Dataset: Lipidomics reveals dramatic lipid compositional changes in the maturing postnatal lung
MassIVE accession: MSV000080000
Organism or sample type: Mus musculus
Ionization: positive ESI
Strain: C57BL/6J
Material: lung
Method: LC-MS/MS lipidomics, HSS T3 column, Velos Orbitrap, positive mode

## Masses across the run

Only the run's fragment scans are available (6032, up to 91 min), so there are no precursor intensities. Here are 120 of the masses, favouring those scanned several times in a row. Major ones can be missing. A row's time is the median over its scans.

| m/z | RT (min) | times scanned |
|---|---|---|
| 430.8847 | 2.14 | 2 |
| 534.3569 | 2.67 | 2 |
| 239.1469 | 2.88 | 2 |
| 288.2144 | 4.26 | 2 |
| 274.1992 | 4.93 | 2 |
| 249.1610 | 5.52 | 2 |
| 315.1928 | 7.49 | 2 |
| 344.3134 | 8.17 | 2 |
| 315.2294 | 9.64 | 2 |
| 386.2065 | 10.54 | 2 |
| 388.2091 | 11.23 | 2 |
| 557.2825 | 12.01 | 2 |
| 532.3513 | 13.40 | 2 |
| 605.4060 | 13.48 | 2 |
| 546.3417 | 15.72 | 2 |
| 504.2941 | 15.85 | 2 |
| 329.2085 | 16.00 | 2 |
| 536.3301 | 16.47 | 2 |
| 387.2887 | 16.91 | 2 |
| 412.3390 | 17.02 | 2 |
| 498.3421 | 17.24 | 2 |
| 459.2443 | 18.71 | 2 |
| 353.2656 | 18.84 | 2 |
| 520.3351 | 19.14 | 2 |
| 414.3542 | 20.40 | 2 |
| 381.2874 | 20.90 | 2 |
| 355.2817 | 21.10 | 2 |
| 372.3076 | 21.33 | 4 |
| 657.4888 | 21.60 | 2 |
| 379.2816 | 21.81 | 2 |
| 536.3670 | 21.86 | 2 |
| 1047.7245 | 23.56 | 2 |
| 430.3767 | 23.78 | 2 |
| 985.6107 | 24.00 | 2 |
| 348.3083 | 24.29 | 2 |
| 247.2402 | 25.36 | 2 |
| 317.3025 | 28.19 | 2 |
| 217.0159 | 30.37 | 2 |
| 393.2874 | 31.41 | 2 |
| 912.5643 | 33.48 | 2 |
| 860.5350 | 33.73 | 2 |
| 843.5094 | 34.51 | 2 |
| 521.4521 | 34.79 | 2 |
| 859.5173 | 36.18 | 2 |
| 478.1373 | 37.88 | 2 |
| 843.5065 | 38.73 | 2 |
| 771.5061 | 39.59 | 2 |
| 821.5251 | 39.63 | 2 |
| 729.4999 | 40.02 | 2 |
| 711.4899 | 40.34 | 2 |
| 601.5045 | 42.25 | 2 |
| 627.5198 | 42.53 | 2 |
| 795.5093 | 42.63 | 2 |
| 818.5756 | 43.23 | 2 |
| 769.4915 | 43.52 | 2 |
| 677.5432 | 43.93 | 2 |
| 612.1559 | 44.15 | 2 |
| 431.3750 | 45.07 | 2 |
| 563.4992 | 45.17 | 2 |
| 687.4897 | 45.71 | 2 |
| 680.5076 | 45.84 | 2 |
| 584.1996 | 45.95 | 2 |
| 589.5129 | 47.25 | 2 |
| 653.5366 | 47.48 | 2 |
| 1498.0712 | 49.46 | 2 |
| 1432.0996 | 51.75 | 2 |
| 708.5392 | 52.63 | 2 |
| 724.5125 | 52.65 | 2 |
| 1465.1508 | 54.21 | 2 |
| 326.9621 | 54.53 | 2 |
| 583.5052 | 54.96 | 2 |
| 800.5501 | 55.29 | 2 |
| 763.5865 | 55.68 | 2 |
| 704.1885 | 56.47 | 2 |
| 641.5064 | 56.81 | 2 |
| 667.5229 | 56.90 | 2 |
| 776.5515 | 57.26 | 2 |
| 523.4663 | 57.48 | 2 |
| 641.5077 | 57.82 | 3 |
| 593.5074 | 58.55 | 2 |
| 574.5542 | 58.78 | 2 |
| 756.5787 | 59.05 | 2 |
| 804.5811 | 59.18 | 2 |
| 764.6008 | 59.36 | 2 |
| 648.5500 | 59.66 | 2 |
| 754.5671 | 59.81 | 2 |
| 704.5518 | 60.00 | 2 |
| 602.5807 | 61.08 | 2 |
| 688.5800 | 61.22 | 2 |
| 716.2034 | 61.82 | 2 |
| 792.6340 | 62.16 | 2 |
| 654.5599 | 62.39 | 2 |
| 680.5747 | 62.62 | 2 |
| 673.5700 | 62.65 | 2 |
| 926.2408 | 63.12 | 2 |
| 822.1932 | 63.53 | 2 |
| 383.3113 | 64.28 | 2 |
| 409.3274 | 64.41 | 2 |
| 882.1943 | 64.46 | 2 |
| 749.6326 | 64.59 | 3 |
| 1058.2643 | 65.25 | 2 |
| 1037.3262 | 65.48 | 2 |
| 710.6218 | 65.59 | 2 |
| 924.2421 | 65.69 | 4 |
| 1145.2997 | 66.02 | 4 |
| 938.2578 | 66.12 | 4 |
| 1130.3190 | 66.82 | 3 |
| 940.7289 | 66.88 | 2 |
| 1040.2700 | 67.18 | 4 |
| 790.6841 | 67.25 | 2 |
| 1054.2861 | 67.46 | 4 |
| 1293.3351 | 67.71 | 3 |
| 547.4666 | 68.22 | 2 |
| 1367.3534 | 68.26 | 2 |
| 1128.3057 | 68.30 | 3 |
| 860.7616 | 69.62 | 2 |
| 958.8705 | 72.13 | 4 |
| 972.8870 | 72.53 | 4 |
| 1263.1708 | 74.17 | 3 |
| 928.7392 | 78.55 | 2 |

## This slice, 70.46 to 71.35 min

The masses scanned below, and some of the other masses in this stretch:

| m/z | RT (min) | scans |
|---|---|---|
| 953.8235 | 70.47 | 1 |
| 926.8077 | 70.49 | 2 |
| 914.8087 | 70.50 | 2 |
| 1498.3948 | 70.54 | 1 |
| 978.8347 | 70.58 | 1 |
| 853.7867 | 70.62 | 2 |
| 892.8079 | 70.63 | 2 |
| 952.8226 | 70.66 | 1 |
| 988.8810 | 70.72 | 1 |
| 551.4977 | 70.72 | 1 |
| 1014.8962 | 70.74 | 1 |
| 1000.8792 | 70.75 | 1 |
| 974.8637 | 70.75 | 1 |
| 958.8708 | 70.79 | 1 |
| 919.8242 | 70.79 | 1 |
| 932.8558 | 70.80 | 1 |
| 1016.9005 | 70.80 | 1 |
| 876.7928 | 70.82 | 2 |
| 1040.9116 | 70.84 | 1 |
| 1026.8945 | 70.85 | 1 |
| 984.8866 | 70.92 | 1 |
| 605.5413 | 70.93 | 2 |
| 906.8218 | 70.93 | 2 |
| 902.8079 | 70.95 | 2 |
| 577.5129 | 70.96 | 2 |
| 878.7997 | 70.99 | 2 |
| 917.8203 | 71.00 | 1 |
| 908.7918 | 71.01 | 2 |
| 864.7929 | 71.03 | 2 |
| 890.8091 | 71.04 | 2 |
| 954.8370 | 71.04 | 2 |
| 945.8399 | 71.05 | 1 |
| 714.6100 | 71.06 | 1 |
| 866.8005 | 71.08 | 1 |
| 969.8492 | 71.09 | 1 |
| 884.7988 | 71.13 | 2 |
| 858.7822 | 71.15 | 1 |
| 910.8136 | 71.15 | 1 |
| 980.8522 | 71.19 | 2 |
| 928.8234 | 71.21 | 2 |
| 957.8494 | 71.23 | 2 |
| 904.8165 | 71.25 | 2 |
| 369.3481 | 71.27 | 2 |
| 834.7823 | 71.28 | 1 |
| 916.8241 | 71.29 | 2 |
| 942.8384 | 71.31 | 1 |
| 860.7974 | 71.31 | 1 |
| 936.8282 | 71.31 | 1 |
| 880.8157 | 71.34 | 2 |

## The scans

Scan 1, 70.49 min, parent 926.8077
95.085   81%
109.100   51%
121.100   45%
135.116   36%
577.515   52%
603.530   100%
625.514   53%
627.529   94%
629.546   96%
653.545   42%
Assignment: triacylglycerol; TG 56:5; C59H104O6; [M+NH4]+.
Peaks:
m/z 653.545 C43H73O4+
m/z 629.546 C41H73O4+
m/z 627.529 C41H71O4+
m/z 625.514 C41H69O4+
m/z 603.530 C39H71O4+
m/z 577.515 C37H69O4+
m/z 135.116 C10H15+
m/z 121.100 C9H13+
m/z 109.100 C8H13+
m/z 95.085 C7H11+

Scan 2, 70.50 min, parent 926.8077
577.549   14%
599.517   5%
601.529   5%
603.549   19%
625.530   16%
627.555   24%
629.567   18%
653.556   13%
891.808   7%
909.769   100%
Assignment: The ion is C59H108NO6+. This scan alone may not settle the call.

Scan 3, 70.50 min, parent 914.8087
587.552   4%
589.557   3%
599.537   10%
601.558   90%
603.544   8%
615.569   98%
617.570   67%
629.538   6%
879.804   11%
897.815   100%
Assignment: Ion formula probably C58H108NO6+. Class: Glycerolipids.
Peaks:
m/z 617.570 C40H75NO3+•
m/z 615.569 C41H75O3+
m/z 599.537 C40H71O3+

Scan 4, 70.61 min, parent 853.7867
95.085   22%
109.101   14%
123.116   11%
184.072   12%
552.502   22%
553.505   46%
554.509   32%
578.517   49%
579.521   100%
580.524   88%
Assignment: Low-mass fragments fit 123.116 C9H15+, 109.101 C8H13+, 95.085 C7H11+.

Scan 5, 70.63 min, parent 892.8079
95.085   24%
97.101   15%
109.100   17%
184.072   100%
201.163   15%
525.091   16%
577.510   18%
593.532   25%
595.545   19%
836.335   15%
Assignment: Low-mass fragments fit 109.100 C8H13+, 97.101 C7H13+, 95.085 C7H11+.

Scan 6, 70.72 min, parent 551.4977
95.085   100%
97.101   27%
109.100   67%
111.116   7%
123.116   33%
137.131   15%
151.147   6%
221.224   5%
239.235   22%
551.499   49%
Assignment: The ion is C35H67O4+. Class: Glycerolipids.
Peaks:
m/z 551.499 precursor
m/z 239.235 C16H31O+
m/z 221.224 C16H29+
m/z 151.147 C11H19+
m/z 137.131 C10H17+
m/z 123.116 C9H15+
m/z 111.116 C8H15+
m/z 109.100 C8H13+
m/z 97.101 C7H13+
m/z 95.085 C7H11+

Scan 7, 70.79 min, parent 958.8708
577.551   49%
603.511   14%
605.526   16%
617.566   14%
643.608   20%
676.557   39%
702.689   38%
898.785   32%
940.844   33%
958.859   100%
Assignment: Ion formula probably C61H116NO6+.

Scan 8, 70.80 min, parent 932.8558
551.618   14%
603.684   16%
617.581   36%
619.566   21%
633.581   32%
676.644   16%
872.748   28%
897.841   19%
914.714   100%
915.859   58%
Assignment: The ion is C59H114NO6+.

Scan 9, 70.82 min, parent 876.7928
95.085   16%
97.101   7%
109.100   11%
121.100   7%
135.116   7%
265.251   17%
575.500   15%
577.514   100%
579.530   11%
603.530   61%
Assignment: triacylglycerol; TG 52:2; C55H102O6; [M+NH4]+. Only the total of carbons and double bonds is known.
Peaks:
m/z 603.530 C39H71O4+
m/z 579.530 C37H71O4+
m/z 577.514 C37H69O4+
m/z 575.500 C37H67O4+
m/z 265.251 C18H33O+
m/z 135.116 C10H15+
m/z 121.100 C9H13+
m/z 109.100 C8H13+
m/z 97.101 C7H13+
m/z 95.085 C7H11+

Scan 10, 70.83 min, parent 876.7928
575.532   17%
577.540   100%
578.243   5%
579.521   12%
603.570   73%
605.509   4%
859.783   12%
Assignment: The ion is C55H106NO6+. This scan alone may not settle the call.

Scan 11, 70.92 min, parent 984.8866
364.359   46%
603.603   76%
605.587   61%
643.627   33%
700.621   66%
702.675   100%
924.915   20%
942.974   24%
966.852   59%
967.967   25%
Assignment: The ion is C63H118NO6+.

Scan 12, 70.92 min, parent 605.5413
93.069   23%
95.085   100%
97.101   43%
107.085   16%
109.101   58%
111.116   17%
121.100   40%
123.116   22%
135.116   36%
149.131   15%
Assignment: Low-mass fragments fit 149.131 C11H17+, 135.116 C10H15+, 123.116 C9H15+, 121.100 C9H13+, 111.116 C8H15+, 109.101 C8H13+, 107.085 C8H11+, 97.101 C7H13+, 95.085 C7H11+, 93.069 C7H9+. Tentative formulas, best first: C34H73N2O6+ 0.20.

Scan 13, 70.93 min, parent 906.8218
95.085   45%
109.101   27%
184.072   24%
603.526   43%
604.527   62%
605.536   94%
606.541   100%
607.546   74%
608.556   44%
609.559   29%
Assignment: Low-mass fragments fit 109.101 C8H13+, 95.085 C7H11+.

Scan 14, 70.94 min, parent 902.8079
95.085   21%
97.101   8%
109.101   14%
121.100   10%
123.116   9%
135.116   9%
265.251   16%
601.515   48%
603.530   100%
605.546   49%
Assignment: Level 3: TG 54:3 | C57H104O6 | [M+NH4]+. Only the total of carbons and double bonds is known.
Peaks:
m/z 605.546 C39H73O4+
m/z 603.530 C39H71O4+
m/z 601.515 C39H69O4+
m/z 265.251 C18H33O+
m/z 135.116 C10H15+
m/z 123.116 C9H15+
m/z 121.100 C9H13+
m/z 109.101 C8H13+
m/z 97.101 C7H13+
m/z 95.085 C7H11+

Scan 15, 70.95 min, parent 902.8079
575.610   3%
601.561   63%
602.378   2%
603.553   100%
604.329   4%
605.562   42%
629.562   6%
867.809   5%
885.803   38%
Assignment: Ion formula probably C57H108NO6+.
Peaks:
m/z 603.553 C36H75O6+

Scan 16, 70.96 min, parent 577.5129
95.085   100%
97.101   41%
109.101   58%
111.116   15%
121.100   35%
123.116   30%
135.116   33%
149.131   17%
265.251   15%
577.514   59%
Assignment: Ion C37H69O4+, likely [M+H-H2O]+ of C37H70O5; structure open. Class: Glycerolipids.
Peaks:
m/z 577.514 precursor
m/z 265.251 C18H33O+
m/z 149.131 C11H17+
m/z 135.116 C10H15+
m/z 123.116 C9H15+
m/z 121.100 C9H13+
m/z 111.116 C8H15+
m/z 109.101 C8H13+
m/z 97.101 C7H13+
m/z 95.085 C7H11+

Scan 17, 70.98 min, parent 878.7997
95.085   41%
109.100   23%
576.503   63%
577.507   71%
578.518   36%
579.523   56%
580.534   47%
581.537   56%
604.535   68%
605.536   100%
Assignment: The ion is C55H106NO6+. The selected precursor is its M+2 isotope peak.

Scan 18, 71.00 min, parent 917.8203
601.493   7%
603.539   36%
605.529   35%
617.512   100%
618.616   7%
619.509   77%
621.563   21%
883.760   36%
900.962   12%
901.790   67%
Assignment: Ion formula probably C57H109N2O6+. Another ion of the same compound would help confirm this.
Peaks:
m/z 901.790 C56H105N2O6+ (loss of CH4)
m/z 618.616 C41H80NO2+
m/z 617.512 C39H69O5+

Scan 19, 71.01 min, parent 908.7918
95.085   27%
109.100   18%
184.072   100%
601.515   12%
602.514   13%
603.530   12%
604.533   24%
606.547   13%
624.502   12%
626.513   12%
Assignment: Low-mass fragments fit 109.100 C8H13+, 95.085 C7H11+.

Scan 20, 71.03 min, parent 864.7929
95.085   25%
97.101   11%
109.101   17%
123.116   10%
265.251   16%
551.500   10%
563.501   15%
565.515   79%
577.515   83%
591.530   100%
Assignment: Level 3: TG 51:1 | C54H102O6 | [M+NH4]+. Only the total of carbons and double bonds is known.
Peaks:
m/z 591.530 C38H71O4+
m/z 577.515 C37H69O4+
m/z 565.515 C36H69O4+
m/z 563.501 C36H67O4+
m/z 551.500 C35H67O4+
m/z 265.251 C18H33O+
m/z 123.116 C9H15+
m/z 109.101 C8H13+
m/z 97.101 C7H13+
m/z 95.085 C7H11+

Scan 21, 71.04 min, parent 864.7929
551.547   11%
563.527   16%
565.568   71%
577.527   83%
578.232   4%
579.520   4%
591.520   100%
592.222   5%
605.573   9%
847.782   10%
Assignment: The ion is C54H106NO6+.

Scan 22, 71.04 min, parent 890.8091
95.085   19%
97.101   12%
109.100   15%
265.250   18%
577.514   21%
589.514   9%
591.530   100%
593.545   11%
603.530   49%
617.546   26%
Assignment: Level 3: TG 53:2 | C56H104O6 | [M+NH4]+. Sum composition; the individual chains are not resolved.
Peaks:
m/z 617.546 C40H73O4+
m/z 603.530 C39H71O4+
m/z 593.545 C38H73O4+
m/z 591.530 C38H71O4+
m/z 589.514 C38H69O4+
m/z 577.514 C37H69O4+
m/z 265.250 C18H33O+
m/z 109.100 C8H13+
m/z 97.101 C7H13+
m/z 95.085 C7H11+

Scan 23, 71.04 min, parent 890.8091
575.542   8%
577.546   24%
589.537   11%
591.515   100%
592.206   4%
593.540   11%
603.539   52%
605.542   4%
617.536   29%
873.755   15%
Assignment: The ion is C56H108NO6+.

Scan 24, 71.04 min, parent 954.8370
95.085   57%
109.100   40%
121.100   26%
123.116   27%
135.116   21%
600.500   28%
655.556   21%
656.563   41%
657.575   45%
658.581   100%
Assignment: Lipid: TG 58:5 (C61H108O6, [M+NH4]+). Sum composition; the individual chains are not resolved.
Peaks:
m/z 657.575 C43H77O4+
m/z 135.116 C10H15+
m/z 123.116 C9H15+
m/z 121.100 C9H13+
m/z 109.100 C8H13+
m/z 95.085 C7H11+

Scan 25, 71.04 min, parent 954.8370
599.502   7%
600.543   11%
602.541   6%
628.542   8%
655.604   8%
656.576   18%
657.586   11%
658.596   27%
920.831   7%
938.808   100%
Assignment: Ion formula probably C61H112NO6+. Class: Glycerolipids.
Peaks:
m/z 938.808 C60H108NO6+ (loss of CH4)
m/z 656.576 C39H78NO6+
m/z 600.543 C40H72O3+•

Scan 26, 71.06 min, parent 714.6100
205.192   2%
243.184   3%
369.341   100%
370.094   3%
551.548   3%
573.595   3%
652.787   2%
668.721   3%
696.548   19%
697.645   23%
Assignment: Ion formula probably C49H80NO2+.

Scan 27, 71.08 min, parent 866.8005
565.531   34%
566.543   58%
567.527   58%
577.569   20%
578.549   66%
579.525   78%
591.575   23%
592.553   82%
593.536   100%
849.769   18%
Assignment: Ion formula probably C54H106NO6+. The selected precursor is its M+2 isotope peak.

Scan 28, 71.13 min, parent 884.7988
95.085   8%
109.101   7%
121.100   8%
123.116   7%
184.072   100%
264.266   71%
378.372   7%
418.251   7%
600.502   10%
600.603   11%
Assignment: Low-mass fragments fit 123.116 C9H15+, 121.100 C9H13+, 109.101 C8H13+, 95.085 C7H11+.

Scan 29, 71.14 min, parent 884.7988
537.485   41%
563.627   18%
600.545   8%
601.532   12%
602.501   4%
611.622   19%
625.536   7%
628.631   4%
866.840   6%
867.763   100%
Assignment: Ion formula probably C57H106NO5+.

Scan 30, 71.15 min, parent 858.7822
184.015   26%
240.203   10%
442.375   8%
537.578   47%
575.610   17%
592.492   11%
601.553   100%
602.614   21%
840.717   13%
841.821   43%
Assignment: Ion formula probably C55H104NO5+.

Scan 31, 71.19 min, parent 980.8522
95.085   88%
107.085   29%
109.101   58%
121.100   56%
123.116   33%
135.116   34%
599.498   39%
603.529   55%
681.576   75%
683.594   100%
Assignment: triacylglycerol; TG 60:6; C63H110O6; [M+NH4]+.
Peaks:
m/z 683.594 C45H79O4+
m/z 681.576 C45H77O4+
m/z 603.529 C39H71O4+
m/z 599.498 C39H67O4+
m/z 135.116 C10H15+
m/z 123.116 C9H15+
m/z 121.100 C9H13+
m/z 109.101 C8H13+
m/z 107.085 C8H11+
m/z 95.085 C7H11+

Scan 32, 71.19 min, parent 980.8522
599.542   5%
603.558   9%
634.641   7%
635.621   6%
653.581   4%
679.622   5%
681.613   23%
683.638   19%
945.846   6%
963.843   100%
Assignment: The ion is C63H114NO6+. This scan alone may not settle the call.

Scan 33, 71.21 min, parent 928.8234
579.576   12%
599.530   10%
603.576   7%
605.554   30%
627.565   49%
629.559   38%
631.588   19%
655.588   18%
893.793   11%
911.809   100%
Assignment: The ion is C59H110NO6+.

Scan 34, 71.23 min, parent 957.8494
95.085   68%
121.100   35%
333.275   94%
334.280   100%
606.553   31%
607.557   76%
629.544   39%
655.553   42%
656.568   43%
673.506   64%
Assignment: The ion is C60H113N2O6+. Another ion of the same compound would help confirm this.

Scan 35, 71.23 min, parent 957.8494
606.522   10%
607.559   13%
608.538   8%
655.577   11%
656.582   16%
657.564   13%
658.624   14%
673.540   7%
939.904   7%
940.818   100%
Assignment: The ion is C60H113N2O6+. Another ion of the same compound would help confirm this.

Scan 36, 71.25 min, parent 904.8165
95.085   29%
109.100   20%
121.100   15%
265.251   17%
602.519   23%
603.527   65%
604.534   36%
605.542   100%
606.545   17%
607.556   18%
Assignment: Low-mass fragments fit 121.100 C9H13+, 109.100 C8H13+, 95.085 C7H11+.

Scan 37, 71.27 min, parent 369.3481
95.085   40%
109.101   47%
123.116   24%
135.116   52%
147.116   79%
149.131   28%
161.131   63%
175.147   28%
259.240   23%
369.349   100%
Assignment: The ion is C27H45+. Class: Steroids and steroid derivatives.
Peaks:
m/z 369.349 precursor
m/z 259.240 C19H31+ (loss of C8H14)
m/z 175.147 C13H19+ (loss of C14H26)
m/z 161.131 C12H17+
m/z 149.131 C11H17+
m/z 147.116 C11H15+
m/z 135.116 C10H15+
m/z 123.116 C9H15+
m/z 109.101 C8H13+
m/z 95.085 C7H11+

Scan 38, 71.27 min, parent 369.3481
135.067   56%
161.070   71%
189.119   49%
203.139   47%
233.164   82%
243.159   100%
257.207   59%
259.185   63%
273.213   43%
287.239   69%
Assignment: The ion is C27H45+. This scan alone may not settle the call. Some main peaks are unassigned, so the spectrum may be mixed.

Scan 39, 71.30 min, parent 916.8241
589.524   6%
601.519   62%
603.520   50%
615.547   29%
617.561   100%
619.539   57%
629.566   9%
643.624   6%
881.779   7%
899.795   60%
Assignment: The ion is C58H110NO6+.

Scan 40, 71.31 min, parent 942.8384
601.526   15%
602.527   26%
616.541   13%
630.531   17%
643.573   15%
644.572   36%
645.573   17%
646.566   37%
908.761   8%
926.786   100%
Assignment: Ion formula probably C60H112NO6+. Some main peaks are unassigned, so the spectrum may be mixed.

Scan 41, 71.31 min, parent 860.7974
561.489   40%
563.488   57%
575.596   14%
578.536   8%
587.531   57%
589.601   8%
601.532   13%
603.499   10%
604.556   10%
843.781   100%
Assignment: Ion formula probably C55H106NO5+. Another ion of the same compound would help confirm this.

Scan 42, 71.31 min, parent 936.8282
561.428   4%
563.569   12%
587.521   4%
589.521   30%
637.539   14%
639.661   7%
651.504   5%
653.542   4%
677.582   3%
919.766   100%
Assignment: Ion formula probably C61H110NO5+. Another ion of the same compound would help confirm this. Some main peaks are unassigned, so the spectrum may be mixed.

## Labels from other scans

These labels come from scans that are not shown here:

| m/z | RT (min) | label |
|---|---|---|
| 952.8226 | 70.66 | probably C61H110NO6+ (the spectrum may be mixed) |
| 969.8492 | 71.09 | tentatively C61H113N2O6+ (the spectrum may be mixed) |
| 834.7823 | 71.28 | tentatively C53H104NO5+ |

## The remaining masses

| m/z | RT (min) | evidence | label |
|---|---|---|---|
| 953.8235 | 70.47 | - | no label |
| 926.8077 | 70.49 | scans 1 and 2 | TG 56:5, C59H104O6 [M+NH4]+ |
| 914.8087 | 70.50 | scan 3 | tentatively C58H108NO6+ |
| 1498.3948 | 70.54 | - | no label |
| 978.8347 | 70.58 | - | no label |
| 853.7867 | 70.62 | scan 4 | no label |
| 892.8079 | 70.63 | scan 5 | no label |
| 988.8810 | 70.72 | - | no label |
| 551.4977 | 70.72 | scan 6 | C35H67O4+ |
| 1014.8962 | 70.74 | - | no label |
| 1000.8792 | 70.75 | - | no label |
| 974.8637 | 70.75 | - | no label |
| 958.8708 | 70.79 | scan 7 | tentatively C61H116NO6+ |
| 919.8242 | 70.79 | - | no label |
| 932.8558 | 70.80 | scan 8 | probably C59H114NO6+ |
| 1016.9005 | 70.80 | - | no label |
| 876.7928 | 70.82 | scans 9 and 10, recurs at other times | TG 52:2, C55H102O6 [M+NH4]+ (perhaps background, or a peak's tail) |
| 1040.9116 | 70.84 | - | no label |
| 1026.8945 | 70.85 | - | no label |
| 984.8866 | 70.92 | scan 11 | probably C63H118NO6+ |
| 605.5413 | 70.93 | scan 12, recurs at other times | no label (perhaps background, or a peak's tail) |
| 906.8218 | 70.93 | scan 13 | no label |
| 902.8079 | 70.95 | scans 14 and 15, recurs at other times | TG 54:3, C57H104O6 [M+NH4]+ (perhaps background, or a peak's tail) |
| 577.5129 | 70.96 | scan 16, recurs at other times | probably C37H70O5 [M+H-H2O]+ (perhaps background, or a peak's tail) |
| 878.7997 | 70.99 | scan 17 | perhaps an isotope peak of C55H106NO6+ |
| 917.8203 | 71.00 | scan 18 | tentatively C57H109N2O6+ |
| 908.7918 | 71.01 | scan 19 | no label |
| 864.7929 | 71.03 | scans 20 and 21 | TG 51:1, C54H102O6 [M+NH4]+ |
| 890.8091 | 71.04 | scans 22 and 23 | TG 53:2, C56H104O6 [M+NH4]+ |
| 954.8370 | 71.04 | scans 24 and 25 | TG 58:5, C61H108O6 [M+NH4]+ |
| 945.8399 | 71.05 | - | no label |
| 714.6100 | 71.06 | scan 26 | tentatively C49H80NO2+ |
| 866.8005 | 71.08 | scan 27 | perhaps an isotope peak of C54H106NO6+ |
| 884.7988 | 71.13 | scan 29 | tentatively C57H106NO5+ |
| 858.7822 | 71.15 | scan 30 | tentatively C55H104NO5+ |
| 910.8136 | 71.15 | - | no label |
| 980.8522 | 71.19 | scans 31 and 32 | TG 60:6, C63H110O6 [M+NH4]+ |
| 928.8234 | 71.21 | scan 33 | probably C59H110NO6+ |
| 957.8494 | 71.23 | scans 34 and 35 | probably C60H113N2O6+ |
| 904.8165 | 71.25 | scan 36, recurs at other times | no label (perhaps background, or a peak's tail) |
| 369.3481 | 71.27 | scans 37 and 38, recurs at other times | C27H45+ (perhaps background, or a peak's tail) |
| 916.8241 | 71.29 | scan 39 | probably C58H110NO6+ |
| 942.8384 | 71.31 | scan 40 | tentatively C60H112NO6+ (the spectrum may be mixed) |
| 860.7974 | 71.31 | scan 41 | tentatively C55H106NO5+ |
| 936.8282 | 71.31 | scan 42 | tentatively C61H110NO5+ (the spectrum may be mixed) |
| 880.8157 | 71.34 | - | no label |